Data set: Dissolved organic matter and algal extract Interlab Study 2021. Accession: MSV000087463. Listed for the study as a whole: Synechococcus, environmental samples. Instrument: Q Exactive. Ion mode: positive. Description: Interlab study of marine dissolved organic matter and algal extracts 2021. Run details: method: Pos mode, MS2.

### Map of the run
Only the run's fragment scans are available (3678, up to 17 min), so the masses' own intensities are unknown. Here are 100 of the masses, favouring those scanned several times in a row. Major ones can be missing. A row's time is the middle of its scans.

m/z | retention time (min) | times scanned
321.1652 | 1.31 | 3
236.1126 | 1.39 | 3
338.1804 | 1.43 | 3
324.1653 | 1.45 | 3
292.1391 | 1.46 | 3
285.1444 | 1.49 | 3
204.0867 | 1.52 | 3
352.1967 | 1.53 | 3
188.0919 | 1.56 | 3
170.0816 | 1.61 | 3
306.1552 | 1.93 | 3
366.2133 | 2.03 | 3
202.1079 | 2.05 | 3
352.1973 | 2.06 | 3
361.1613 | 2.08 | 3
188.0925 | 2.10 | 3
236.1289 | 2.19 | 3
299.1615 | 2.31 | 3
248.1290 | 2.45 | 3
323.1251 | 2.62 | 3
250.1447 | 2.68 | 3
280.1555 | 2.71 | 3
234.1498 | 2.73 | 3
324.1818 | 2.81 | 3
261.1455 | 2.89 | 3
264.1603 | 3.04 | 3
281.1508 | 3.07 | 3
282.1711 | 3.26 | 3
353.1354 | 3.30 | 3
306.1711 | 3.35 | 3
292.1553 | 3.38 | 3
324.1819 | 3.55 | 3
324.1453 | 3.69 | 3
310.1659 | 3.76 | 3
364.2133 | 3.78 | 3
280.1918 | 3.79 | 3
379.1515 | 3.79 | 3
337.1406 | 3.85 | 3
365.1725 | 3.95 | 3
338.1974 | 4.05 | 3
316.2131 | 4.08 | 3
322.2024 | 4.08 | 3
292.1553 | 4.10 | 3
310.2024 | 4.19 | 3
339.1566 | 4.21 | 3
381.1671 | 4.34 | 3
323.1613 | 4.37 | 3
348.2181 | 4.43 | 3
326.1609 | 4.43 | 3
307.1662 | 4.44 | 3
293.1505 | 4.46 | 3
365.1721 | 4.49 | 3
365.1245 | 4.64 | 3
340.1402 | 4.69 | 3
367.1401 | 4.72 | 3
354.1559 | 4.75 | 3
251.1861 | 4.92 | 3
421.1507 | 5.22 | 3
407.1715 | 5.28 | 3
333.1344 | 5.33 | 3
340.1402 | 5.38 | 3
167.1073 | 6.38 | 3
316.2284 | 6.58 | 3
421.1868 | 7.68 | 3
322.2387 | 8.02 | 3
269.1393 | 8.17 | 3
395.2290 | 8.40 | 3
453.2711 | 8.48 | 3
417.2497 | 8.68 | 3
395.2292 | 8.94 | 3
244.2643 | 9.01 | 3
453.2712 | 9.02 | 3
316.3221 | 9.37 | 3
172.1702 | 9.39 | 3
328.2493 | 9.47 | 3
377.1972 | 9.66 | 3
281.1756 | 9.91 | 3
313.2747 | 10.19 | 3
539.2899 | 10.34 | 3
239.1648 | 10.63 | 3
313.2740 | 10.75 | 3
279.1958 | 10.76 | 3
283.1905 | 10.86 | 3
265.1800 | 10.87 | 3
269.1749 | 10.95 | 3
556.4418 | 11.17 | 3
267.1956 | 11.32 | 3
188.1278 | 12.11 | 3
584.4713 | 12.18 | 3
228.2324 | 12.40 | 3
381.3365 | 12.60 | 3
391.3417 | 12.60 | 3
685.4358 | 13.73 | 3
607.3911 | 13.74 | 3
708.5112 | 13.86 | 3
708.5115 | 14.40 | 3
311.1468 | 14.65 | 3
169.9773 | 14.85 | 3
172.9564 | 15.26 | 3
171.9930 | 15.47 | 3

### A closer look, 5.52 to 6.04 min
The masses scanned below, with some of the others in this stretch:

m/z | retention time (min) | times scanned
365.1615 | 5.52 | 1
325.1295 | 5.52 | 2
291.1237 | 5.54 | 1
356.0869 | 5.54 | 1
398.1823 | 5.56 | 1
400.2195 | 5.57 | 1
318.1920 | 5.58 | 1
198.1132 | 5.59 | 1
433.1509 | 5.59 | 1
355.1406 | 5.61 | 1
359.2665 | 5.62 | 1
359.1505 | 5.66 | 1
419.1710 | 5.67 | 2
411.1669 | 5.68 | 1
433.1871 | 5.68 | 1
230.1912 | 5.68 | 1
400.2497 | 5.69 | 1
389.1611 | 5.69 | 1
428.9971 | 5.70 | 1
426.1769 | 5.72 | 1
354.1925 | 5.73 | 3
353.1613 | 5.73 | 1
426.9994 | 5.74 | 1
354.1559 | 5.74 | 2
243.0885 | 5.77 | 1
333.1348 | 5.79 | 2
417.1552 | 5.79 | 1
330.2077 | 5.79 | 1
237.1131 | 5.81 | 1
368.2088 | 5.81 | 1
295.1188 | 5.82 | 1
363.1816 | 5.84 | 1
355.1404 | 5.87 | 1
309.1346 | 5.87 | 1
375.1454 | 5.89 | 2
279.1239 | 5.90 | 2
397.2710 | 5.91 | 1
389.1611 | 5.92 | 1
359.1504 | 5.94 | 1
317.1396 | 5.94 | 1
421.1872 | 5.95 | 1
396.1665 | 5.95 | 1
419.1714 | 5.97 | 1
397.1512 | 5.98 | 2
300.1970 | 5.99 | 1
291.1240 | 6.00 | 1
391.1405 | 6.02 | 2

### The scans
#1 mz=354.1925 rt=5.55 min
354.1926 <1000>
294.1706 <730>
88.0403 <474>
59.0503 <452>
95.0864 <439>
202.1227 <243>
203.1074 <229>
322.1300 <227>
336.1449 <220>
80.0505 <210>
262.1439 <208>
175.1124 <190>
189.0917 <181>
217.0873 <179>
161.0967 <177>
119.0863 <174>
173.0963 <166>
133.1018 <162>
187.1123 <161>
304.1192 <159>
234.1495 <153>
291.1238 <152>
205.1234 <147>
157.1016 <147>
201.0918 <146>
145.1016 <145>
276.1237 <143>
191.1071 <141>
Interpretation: Likely formula C18H27NO6 ([M+H]+, ion C18H28NO6+).
Peaks: m/z 59.0503 C3H7O+ | m/z 80.0505 C5H6N+ | m/z 88.0403 C3H6NO2+ | m/z 95.0864 C7H11+ | m/z 119.0863 C9H11+ | m/z 145.1016 C11H13+ | m/z 157.1016 C12H13+ | m/z 161.0967 C11H13O+ | m/z 173.0963 C12H13O+ | m/z 175.1124 C12H15O+ | m/z 187.1123 C13H15O+ | m/z 189.0917 C12H13O2+ | m/z 191.1071 C12H15O2+ | m/z 202.1227 C13H16NO+ | m/z 203.1074 C13H15O2+ | m/z 205.1234 C13H17O2+ | m/z 234.1495 C14H20NO2+ | m/z 262.1439 C15H20NO3+ | m/z 276.1237 C15H18NO4+ | m/z 291.1238 C16H19O5+ | m/z 294.1706 C16H24NO4+ | m/z 354.1926 precursor

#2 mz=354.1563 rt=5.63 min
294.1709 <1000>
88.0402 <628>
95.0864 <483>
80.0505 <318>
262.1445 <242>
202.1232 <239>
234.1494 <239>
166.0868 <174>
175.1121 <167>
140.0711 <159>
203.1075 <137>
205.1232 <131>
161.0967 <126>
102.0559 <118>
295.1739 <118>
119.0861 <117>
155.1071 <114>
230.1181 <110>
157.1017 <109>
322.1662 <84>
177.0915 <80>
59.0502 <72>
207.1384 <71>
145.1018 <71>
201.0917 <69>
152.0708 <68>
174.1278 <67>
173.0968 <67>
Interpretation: The ion is C17H24NO7+.
Peaks: m/z 59.0502 C3H7O+ | m/z 80.0505 C5H6N+ | m/z 88.0402 C3H6NO2+ | m/z 95.0864 C7H11+ | m/z 102.0559 C4H8NO2+ | m/z 119.0861 C9H11+ | m/z 140.0711 C7H10NO2+ | m/z 145.1018 C11H13+ | m/z 152.0708 C8H10NO2+ | m/z 155.1071 C9H15O2+ | m/z 157.1017 C12H13+ | m/z 161.0967 C11H13O+ | m/z 166.0868 C9H12NO2+ | m/z 173.0968 C12H13O+ | m/z 174.1278 C12H16N+ | m/z 175.1121 C12H15O+ | m/z 177.0915 C11H13O2+ | m/z 201.0917 C13H13O2+ | m/z 202.1232 C13H16NO+ | m/z 203.1075 C13H15O2+ | m/z 205.1232 C13H17O2+ | m/z 207.1384 C13H19O2+ | m/z 230.1181 C14H16NO2+ | m/z 234.1494 C14H20NO2+ | m/z 262.1445 C15H20NO3+

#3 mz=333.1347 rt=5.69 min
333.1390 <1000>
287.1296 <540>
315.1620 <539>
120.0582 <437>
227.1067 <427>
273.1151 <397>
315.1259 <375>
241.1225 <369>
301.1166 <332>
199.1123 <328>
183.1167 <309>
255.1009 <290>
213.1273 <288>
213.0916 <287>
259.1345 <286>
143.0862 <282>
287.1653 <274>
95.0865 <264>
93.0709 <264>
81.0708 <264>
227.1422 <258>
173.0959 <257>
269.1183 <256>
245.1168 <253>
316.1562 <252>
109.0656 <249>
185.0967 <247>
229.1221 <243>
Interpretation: The ion is C18H21O6+.
Peaks: m/z 81.0708 C6H9+ | m/z 93.0709 C7H9+ | m/z 95.0865 C7H11+ | m/z 109.0656 C7H9O+ | m/z 120.0582 C8H8O+• | m/z 143.0862 C11H11+ | m/z 173.0959 C12H13O+ | m/z 183.1167 C14H15+ | m/z 185.0967 C13H13O+ | m/z 199.1123 C14H15O+ | m/z 213.0916 C14H13O2+ | m/z 213.1273 C15H17O+ | m/z 227.1067 C15H15O2+ | m/z 229.1221 C15H17O2+ | m/z 241.1225 C16H17O2+ | m/z 245.1168 C15H17O3+ | m/z 255.1009 C16H15O3+ | m/z 259.1345 C16H19O3+ | m/z 269.1183 C17H17O3+ | m/z 273.1151 C16H17O4+ | m/z 287.1296 C17H19O4+ | m/z 315.1259 C18H19O5+

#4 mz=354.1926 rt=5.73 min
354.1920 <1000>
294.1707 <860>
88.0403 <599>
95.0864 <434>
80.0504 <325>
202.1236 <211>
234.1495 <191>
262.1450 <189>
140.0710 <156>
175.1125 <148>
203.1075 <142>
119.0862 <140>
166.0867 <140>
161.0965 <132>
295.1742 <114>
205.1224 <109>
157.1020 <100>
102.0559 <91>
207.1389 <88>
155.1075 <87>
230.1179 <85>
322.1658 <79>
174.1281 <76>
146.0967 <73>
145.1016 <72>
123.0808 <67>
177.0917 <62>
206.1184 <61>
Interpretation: Likely formula C18H27NO6 ([M+H]+, ion C18H28NO6+).
Peaks: m/z 80.0504 C5H6N+ | m/z 88.0403 C3H6NO2+ | m/z 95.0864 C7H11+ | m/z 102.0559 C4H8NO2+ | m/z 119.0862 C9H11+ | m/z 140.0710 C7H10NO2+ | m/z 145.1016 C11H13+ | m/z 146.0967 C10H12N+ | m/z 155.1075 C9H15O2+ | m/z 157.1020 C12H13+ | m/z 161.0965 C11H13O+ | m/z 166.0867 C9H12NO2+ | m/z 174.1281 C12H16N+ | m/z 175.1125 C12H15O+ | m/z 177.0917 C11H13O2+ | m/z 202.1236 C13H16NO+ | m/z 203.1075 C13H15O2+ | m/z 205.1224 C13H17O2+ | m/z 206.1184 C12H16NO2+ | m/z 207.1389 C13H19O2+ | m/z 234.1495 C14H20NO2+ | m/z 262.1450 C15H20NO3+ | m/z 294.1707 C16H24NO4+ | m/z 322.1658 C17H24NO5+ | m/z 354.1920 precursor
Structure candidates for C18H27NO6 [M+H]+, most likely first: COC(=O)CC1C(C(C)=CC=CC(C)C(=O)OC)CNC1C(=O)OC (in silico) 14% | other 86%

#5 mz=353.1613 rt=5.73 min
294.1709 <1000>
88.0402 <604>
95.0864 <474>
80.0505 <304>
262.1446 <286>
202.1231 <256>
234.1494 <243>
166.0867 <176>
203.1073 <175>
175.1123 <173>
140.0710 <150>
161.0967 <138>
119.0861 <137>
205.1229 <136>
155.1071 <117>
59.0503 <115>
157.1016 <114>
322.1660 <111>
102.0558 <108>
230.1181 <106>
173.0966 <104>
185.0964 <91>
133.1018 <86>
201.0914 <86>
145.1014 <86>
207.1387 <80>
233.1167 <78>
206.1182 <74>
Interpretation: Tentative composition C18H25O7+. This scan alone may not settle the call. Some main peaks are unassigned, so the spectrum may be mixed.

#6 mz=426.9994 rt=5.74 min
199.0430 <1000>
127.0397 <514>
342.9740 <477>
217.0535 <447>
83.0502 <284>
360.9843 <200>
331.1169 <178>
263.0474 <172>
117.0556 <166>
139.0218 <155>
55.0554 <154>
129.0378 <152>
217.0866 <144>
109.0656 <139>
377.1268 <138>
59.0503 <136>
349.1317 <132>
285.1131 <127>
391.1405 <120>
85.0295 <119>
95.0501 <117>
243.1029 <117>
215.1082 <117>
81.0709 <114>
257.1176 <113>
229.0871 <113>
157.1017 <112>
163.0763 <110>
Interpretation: Small ions: 157.1017 C12H13+, 117.0556 C5H9O3+, 95.0501 C6H7O+, 85.0295 C4H5O2+, 83.0502 C5H7O+, 81.0709 C6H9+, 59.0503 C3H7O+, 55.0554 C4H7+.

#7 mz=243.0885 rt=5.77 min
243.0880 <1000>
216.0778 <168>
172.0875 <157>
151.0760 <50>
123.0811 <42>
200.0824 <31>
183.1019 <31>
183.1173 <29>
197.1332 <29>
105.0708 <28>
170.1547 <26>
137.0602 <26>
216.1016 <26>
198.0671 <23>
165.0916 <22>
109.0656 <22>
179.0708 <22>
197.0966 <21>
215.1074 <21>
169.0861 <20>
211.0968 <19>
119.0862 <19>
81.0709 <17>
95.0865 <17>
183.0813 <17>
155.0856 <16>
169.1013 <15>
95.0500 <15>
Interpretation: Likely lumichrome, Cc1cc2nc3[nH]c(=O)[nH]c(=O)c3nc2cc1C or a close isomer (C12H10N4O2, [M+H]+). Class: Pteridines and derivatives.
Peaks: m/z 95.0500 C6H7O+ | m/z 105.0708 C8H9+ | m/z 119.0862 C9H11+ | m/z 137.0602 C8H9O2+ | m/z 172.0875 C10H10N3+ | m/z 179.0708 C8H9N3O2+• | m/z 198.0671 C11H8N3O+ | m/z 200.0824 C11H10N3O+ | m/z 216.0778 C11H10N3O2+ | m/z 243.0880 precursor
Structure candidates for C12H10N4O2 [M+H]+, most likely first: lumichrome, Cc1cc2nc3[nH]c(=O)[nH]c(=O)c3nc2cc1C 35% | 8,9-dimethyl-1H-pyrimido[5,4-c]cinnoline-2,4-dione, Cc1cc2nnc3c(=O)[nH]c(=O)[nH]c3c2cc1C 7% | other 58%

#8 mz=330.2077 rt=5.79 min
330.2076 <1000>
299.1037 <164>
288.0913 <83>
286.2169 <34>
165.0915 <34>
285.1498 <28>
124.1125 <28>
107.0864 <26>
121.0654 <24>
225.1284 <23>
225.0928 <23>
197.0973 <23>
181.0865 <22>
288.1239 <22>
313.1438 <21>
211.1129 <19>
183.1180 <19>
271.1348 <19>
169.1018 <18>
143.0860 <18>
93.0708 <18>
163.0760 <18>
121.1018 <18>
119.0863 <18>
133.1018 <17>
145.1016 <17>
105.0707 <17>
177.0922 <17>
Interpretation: Tentative composition C20H28NO3+.
Peaks: m/z 93.0708 C7H9+ | m/z 105.0707 C8H9+ | m/z 107.0864 C8H11+ | m/z 119.0863 C9H11+ | m/z 121.0654 C8H9O+ | m/z 143.0860 C11H11+ | m/z 145.1016 C11H13+ | m/z 163.0760 C10H11O2+ | m/z 165.0915 C10H13O2+ | m/z 169.1018 C13H13+ | m/z 177.0922 C11H13O2+ | m/z 181.0865 C10H13O3+ | m/z 183.1180 C14H15+ | m/z 197.0973 C14H13O+ | m/z 211.1129 C15H15O+ | m/z 225.1284 C16H17O+ | m/z 271.1348 C17H19O3+ | m/z 285.1498 C18H21O3+ | m/z 286.2169 C19H28NO+ | m/z 330.2076 precursor

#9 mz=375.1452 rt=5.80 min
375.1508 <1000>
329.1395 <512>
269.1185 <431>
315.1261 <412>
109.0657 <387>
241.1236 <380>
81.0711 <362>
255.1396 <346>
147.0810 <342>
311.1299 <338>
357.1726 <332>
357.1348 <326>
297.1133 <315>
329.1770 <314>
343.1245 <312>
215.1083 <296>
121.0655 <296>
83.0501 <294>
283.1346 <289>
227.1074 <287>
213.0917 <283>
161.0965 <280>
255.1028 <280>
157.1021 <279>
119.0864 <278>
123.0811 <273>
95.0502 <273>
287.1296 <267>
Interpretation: Likely formula C20H22O7 ([M+H]+, ion C20H23O7+).
Peaks: m/z 81.0711 C6H9+ | m/z 83.0501 C5H7O+ | m/z 95.0502 C6H7O+ | m/z 109.0657 C7H9O+ | m/z 119.0864 C9H11+ | m/z 121.0655 C8H9O+ | m/z 147.0810 C10H11O+ | m/z 157.1021 C12H13+ | m/z 161.0965 C11H13O+ | m/z 213.0917 C14H13O2+ | m/z 215.1083 C14H15O2+ | m/z 227.1074 C15H15O2+ | m/z 241.1236 C16H17O2+ | m/z 255.1028 C16H15O3+ | m/z 255.1396 C17H19O2+ | m/z 269.1185 C17H17O3+ | m/z 283.1346 C18H19O3+ | m/z 287.1296 C17H19O4+ | m/z 297.1133 C18H17O4+ | m/z 311.1299 C19H19O4+ | m/z 315.1261 C18H19O5+ | m/z 329.1395 C19H21O5+ | m/z 357.1348 C20H21O6+
Structure candidates for C20H22O7 [M+H]+, most likely first: Tinosporide, CC12CC(c3ccoc3)OC(=O)C1CCC1(C)C2C2OC(=O)C1(O)C1OC21 15% | other 85%

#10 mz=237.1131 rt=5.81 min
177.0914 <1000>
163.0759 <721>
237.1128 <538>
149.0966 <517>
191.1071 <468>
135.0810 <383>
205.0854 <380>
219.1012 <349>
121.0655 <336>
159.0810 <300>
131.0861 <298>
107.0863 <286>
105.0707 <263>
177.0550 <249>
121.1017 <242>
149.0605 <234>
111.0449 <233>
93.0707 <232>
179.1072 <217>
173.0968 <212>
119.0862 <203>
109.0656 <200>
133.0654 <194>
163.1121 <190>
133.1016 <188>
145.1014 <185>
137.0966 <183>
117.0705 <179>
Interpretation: The ion is C13H17O4+.
Peaks: m/z 93.0707 C7H9+ | m/z 105.0707 C8H9+ | m/z 107.0863 C8H11+ | m/z 109.0656 C7H9O+ | m/z 111.0449 C6H7O2+ | m/z 117.0705 C9H9+ | m/z 119.0862 C9H11+ | m/z 121.0655 C8H9O+ | m/z 131.0861 C10H11+ | m/z 133.0654 C9H9O+ | m/z 135.0810 C9H11O+ | m/z 137.0966 C9H13O+ | m/z 145.1014 C11H13+ | m/z 149.0605 C9H9O2+ | m/z 149.0966 C10H13O+ | m/z 159.0810 C11H11O+ | m/z 163.0759 C10H11O2+ | m/z 163.1121 C11H15O+ | m/z 173.0968 C12H13O+ | m/z 177.0550 C10H9O3+ | m/z 177.0914 C11H13O2+ | m/z 179.1072 C11H15O2+ | m/z 191.1071 C12H15O2+ | m/z 205.0854 C12H13O3+ | m/z 219.1012 C13H15O3+ | m/z 237.1128 precursor

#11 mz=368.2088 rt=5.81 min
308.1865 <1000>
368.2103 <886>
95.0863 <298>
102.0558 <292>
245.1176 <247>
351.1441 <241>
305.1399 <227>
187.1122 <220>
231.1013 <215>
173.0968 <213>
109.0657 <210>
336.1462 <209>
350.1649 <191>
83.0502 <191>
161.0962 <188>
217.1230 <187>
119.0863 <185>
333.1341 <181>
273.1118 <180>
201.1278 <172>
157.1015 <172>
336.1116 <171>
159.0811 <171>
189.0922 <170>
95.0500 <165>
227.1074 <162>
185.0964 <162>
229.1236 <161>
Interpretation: Tentative composition C19H30NO6+.
Peaks: m/z 83.0502 C5H7O+ | m/z 95.0500 C6H7O+ | m/z 95.0863 C7H11+ | m/z 102.0558 C4H8NO2+ | m/z 109.0657 C7H9O+ | m/z 119.0863 C9H11+ | m/z 157.1015 C12H13+ | m/z 159.0811 C11H11O+ | m/z 161.0962 C11H13O+ | m/z 173.0968 C12H13O+ | m/z 185.0964 C13H13O+ | m/z 187.1122 C13H15O+ | m/z 189.0922 C12H13O2+ | m/z 201.1278 C14H17O+ | m/z 217.1230 C14H17O2+ | m/z 273.1118 C16H17O4+ | m/z 305.1399 C17H21O5+ | m/z 308.1865 C17H26NO4+ | m/z 368.2103 precursor

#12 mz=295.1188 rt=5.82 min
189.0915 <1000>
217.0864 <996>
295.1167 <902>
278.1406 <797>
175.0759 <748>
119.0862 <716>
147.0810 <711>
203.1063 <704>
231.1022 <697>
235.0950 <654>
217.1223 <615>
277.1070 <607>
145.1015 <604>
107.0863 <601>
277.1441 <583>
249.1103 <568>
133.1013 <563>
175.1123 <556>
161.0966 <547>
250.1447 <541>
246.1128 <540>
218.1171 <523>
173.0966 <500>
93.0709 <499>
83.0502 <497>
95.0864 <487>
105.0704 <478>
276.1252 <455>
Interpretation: Likely formula C15H18O6 ([M+H]+, ion C15H19O6+).
Peaks: m/z 83.0502 C5H7O+ | m/z 93.0709 C7H9+ | m/z 95.0864 C7H11+ | m/z 105.0704 C8H9+ | m/z 107.0863 C8H11+ | m/z 119.0862 C9H11+ | m/z 145.1015 C11H13+ | m/z 147.0810 C10H11O+ | m/z 161.0966 C11H13O+ | m/z 173.0966 C12H13O+ | m/z 175.0759 C11H11O2+ | m/z 175.1123 C12H15O+ | m/z 189.0915 C12H13O2+ | m/z 203.1063 C13H15O2+ | m/z 217.0864 C13H13O3+ | m/z 217.1223 C14H17O2+ | m/z 231.1022 C14H15O3+ | m/z 277.1070 C15H17O5+ | m/z 295.1167 precursor

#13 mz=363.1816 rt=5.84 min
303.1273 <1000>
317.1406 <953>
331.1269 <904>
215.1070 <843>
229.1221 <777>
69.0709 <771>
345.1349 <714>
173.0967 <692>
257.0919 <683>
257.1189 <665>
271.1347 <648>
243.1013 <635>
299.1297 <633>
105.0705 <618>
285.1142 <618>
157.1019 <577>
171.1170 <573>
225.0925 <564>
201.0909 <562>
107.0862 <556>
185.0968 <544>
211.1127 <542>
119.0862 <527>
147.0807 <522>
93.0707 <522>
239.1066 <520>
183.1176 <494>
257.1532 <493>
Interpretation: Likely formula C20H26O6 ([M+H]+, ion C20H27O6+).
Peaks: m/z 69.0709 C5H9+ | m/z 93.0707 C7H9+ | m/z 105.0705 C8H9+ | m/z 107.0862 C8H11+ | m/z 119.0862 C9H11+ | m/z 147.0807 C10H11O+ | m/z 157.1019 C12H13+ | m/z 171.1170 C13H15+ | m/z 173.0967 C12H13O+ | m/z 183.1176 C14H15+ | m/z 185.0968 C13H13O+ | m/z 201.0909 C13H13O2+ | m/z 211.1127 C15H15O+ | m/z 215.1070 C14H15O2+ | m/z 229.1221 C15H17O2+ | m/z 243.1013 C15H15O3+ | m/z 257.1189 C16H17O3+ | m/z 257.1532 C17H21O2+ | m/z 271.1347 C17H19O3+ | m/z 285.1142 C17H17O4+ | m/z 299.1297 C18H19O4+ | m/z 317.1406 C18H21O5+

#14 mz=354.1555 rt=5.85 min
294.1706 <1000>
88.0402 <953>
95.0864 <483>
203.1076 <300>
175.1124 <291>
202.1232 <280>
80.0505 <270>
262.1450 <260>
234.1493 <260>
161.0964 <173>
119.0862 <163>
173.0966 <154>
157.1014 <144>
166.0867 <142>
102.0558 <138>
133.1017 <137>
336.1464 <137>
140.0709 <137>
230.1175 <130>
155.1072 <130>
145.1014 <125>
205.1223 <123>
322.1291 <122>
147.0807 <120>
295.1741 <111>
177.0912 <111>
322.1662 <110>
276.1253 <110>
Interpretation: The ion is C17H24NO7+.
Peaks: m/z 80.0505 C5H6N+ | m/z 88.0402 C3H6NO2+ | m/z 95.0864 C7H11+ | m/z 102.0558 C4H8NO2+ | m/z 119.0862 C9H11+ | m/z 140.0709 C7H10NO2+ | m/z 145.1014 C11H13+ | m/z 147.0807 C10H11O+ | m/z 155.1072 C9H15O2+ | m/z 157.1014 C12H13+ | m/z 161.0964 C11H13O+ | m/z 166.0867 C9H12NO2+ | m/z 173.0966 C12H13O+ | m/z 175.1124 C12H15O+ | m/z 177.0912 C11H13O2+ | m/z 202.1232 C13H16NO+ | m/z 203.1076 C13H15O2+ | m/z 205.1223 C13H17O2+ | m/z 230.1175 C14H16NO2+ | m/z 234.1493 C14H20NO2+ | m/z 262.1450 C15H20NO3+ | m/z 276.1253 C15H18NO4+ | m/z 322.1291 C16H20NO6+ | m/z 336.1464 C17H22NO6+

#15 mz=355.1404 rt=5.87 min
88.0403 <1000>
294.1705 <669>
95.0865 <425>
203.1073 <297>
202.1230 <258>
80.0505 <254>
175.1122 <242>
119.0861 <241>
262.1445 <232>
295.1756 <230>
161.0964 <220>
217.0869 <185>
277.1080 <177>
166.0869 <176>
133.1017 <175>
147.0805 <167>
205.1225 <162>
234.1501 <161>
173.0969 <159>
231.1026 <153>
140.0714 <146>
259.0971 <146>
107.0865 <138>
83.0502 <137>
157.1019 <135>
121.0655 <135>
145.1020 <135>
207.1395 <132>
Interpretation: Likely formula C17H22O8 ([M+H]+, ion C17H23O8+).
Peaks: m/z 83.0502 C5H7O+ | m/z 95.0865 C7H11+ | m/z 107.0865 C8H11+ | m/z 119.0861 C9H11+ | m/z 121.0655 C8H9O+ | m/z 145.1020 C11H13+ | m/z 147.0805 C10H11O+ | m/z 157.1019 C12H13+ | m/z 161.0964 C11H13O+ | m/z 173.0969 C12H13O+ | m/z 175.1122 C12H15O+ | m/z 203.1073 C13H15O2+ | m/z 205.1225 C13H17O2+ | m/z 207.1395 C13H19O2+ | m/z 217.0869 C13H13O3+ | m/z 231.1026 C14H15O3+ | m/z 259.0971 C15H15O4+ | m/z 277.1080 C15H17O5+

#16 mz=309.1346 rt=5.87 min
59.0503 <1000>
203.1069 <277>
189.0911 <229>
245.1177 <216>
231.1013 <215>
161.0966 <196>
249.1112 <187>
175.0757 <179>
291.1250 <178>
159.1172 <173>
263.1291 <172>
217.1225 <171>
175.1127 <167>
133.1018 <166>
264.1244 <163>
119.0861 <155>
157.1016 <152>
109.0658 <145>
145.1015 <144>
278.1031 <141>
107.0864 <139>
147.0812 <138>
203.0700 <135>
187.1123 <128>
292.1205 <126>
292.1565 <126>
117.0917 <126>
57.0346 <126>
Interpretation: Likely formula C16H20O6 ([M+H]+, ion C16H21O6+).
Peaks: m/z 57.0346 C3H5O+ | m/z 59.0503 C3H7O+ | m/z 107.0864 C8H11+ | m/z 109.0658 C7H9O+ | m/z 117.0917 C6H13O2+ | m/z 119.0861 C9H11+ | m/z 145.1015 C11H13+ | m/z 147.0812 C10H11O+ | m/z 157.1016 C12H13+ | m/z 159.1172 C12H15+ | m/z 161.0966 C11H13O+ | m/z 175.0757 C11H11O2+ | m/z 175.1127 C12H15O+ | m/z 187.1123 C13H15O+ | m/z 189.0911 C12H13O2+ | m/z 203.0700 C12H11O3+ | m/z 203.1069 C13H15O2+ | m/z 217.1225 C14H17O2+ | m/z 231.1013 C14H15O3+ | m/z 245.1177 C15H17O3+ | m/z 263.1291 C15H19O4+ | m/z 291.1250 C16H19O5+

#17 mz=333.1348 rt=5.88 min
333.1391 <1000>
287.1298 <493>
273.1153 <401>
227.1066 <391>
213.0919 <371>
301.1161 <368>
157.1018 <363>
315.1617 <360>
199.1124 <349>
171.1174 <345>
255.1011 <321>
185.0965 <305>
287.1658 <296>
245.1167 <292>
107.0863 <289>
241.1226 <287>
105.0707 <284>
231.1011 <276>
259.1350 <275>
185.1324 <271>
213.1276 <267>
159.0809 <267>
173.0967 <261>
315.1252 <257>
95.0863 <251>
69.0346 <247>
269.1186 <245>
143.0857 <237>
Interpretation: The ion is C18H21O6+.
Peaks: m/z 69.0346 C4H5O+ | m/z 95.0863 C7H11+ | m/z 105.0707 C8H9+ | m/z 107.0863 C8H11+ | m/z 143.0857 C11H11+ | m/z 157.1018 C12H13+ | m/z 159.0809 C11H11O+ | m/z 171.1174 C13H15+ | m/z 173.0967 C12H13O+ | m/z 185.0965 C13H13O+ | m/z 185.1324 C14H17+ | m/z 199.1124 C14H15O+ | m/z 213.0919 C14H13O2+ | m/z 213.1276 C15H17O+ | m/z 227.1066 C15H15O2+ | m/z 231.1011 C14H15O3+ | m/z 241.1226 C16H17O2+ | m/z 245.1167 C15H17O3+ | m/z 255.1011 C16H15O3+ | m/z 259.1350 C16H19O3+ | m/z 269.1186 C17H17O3+ | m/z 273.1153 C16H17O4+ | m/z 287.1298 C17H19O4+ | m/z 315.1252 C18H19O5+

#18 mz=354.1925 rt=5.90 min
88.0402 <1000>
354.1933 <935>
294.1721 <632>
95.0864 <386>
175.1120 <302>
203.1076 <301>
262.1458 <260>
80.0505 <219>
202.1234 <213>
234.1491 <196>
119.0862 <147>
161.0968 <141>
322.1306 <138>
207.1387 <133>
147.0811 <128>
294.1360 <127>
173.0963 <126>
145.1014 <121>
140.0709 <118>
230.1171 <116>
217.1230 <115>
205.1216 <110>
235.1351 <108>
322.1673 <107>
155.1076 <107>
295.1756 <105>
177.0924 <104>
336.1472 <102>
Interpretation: Likely formula C18H27NO6 ([M+H]+, ion C18H28NO6+).
Peaks: m/z 80.0505 C5H6N+ | m/z 88.0402 C3H6NO2+ | m/z 95.0864 C7H11+ | m/z 119.0862 C9H11+ | m/z 140.0709 C7H10NO2+ | m/z 145.1014 C11H13+ | m/z 147.0811 C10H11O+ | m/z 155.1076 C9H15O2+ | m/z 161.0968 C11H13O+ | m/z 173.0963 C12H13O+ | m/z 175.1120 C12H15O+ | m/z 177.0924 C11H13O2+ | m/z 202.1234 C13H16NO+ | m/z 203.1076 C13H15O2+ | m/z 207.1387 C13H19O2+ | m/z 217.1230 C14H17O2+ | m/z 234.1491 C14H20NO2+ | m/z 235.1351 C14H19O3+ | m/z 262.1458 C15H20NO3+ | m/z 294.1360 C15H20NO5+ | m/z 294.1721 C16H24NO4+ | m/z 322.1673 C17H24NO5+ | m/z 354.1933 precursor
Structure candidates for C18H27NO6 [M+H]+, most likely first: COC(=O)CC1C(C(C)=CC=CC(C)C(=O)OC)CNC1C(=O)OC (in silico) 14% | other 86%

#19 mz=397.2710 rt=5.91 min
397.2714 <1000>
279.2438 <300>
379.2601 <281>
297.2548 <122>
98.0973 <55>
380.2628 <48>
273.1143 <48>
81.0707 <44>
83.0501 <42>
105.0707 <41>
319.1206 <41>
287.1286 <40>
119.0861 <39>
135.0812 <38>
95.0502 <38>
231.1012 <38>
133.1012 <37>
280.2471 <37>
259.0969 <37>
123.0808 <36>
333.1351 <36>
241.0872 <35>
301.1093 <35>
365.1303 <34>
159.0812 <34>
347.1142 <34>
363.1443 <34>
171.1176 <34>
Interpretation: Tentative composition C21H37N2O5+.
Peaks: m/z 81.0707 C6H9+ | m/z 83.0501 C5H7O+ | m/z 95.0502 C6H7O+ | m/z 98.0973 C6H12N+ | m/z 105.0707 C8H9+ | m/z 119.0861 C9H11+ | m/z 135.0812 C9H11O+ | m/z 159.0812 C11H11O+ | m/z 171.1176 C13H15+ | m/z 279.2438 C17H31N2O+ | m/z 297.2548 C17H33N2O2+ | m/z 379.2601 C21H35N2O4+ | m/z 397.2714 precursor

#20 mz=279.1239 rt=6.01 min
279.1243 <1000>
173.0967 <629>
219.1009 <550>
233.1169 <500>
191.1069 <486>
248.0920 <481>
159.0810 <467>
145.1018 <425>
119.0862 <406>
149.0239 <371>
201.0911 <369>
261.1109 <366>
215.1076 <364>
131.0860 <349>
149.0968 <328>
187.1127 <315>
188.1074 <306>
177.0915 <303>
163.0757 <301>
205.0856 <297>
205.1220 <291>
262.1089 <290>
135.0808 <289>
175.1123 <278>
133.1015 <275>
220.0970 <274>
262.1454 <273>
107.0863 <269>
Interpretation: The ion is C15H19O5+.
Peaks: m/z 107.0863 C8H11+ | m/z 119.0862 C9H11+ | m/z 131.0860 C10H11+ | m/z 135.0808 C9H11O+ | m/z 145.1018 C11H13+ | m/z 149.0239 C8H5O3+ | m/z 149.0968 C10H13O+ | m/z 159.0810 C11H11O+ | m/z 163.0757 C10H11O2+ | m/z 173.0967 C12H13O+ | m/z 175.1123 C12H15O+ | m/z 177.0915 C11H13O2+ | m/z 187.1127 C13H15O+ | m/z 191.1069 C12H15O2+ | m/z 201.0911 C13H13O2+ | m/z 205.0856 C12H13O3+ | m/z 205.1220 C13H17O2+ | m/z 215.1076 C14H15O2+ | m/z 233.1169 C14H17O3+ | m/z 279.1243 precursor

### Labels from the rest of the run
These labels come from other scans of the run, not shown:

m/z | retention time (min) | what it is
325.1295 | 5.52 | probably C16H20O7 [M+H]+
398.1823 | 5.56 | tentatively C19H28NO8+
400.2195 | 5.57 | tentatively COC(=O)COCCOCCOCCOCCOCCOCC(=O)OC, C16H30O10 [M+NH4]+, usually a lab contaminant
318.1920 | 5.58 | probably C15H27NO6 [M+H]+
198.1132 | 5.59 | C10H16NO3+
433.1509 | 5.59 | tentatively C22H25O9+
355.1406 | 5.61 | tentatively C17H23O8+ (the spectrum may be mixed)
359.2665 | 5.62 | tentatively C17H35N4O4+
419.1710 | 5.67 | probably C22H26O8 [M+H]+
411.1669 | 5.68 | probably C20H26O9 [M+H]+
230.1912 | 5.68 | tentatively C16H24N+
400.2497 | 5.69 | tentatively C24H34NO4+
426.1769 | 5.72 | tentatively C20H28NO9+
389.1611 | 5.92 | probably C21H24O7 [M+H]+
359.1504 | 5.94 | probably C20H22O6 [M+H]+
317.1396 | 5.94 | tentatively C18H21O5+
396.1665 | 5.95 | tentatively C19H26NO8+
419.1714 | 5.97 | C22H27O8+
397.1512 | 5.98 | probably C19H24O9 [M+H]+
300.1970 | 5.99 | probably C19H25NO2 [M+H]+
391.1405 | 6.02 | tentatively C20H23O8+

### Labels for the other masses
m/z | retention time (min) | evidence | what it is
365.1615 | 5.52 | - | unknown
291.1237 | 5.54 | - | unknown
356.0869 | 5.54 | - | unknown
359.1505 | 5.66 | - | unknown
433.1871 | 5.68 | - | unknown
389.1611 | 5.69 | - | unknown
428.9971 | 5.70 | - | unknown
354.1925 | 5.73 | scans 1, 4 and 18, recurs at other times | probably C18H27NO6 [M+H]+ (perhaps background, or a peak's tail)
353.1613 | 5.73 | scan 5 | tentatively C18H25O7+ (the spectrum may be mixed)
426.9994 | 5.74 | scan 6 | unknown
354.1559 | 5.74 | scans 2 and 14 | C17H24NO7+
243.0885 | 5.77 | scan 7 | likely lumichrome or an isomer, C12H10N4O2 [M+H]+
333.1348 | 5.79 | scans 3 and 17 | C18H21O6+
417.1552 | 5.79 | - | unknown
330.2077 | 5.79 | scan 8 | tentatively C20H28NO3+
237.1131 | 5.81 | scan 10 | C13H17O4+
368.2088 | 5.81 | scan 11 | tentatively C19H30NO6+
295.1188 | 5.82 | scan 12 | probably C15H18O6 [M+H]+
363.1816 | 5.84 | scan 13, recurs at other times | probably C20H26O6 [M+H]+ (perhaps background, or a peak's tail)
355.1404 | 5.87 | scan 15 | probably C17H22O8 [M+H]+
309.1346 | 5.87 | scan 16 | probably C16H20O6 [M+H]+
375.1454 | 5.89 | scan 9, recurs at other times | probably C20H22O7 [M+H]+ (perhaps background, or a peak's tail)
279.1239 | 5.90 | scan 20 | C15H19O5+
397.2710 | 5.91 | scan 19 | tentatively C21H37N2O5+
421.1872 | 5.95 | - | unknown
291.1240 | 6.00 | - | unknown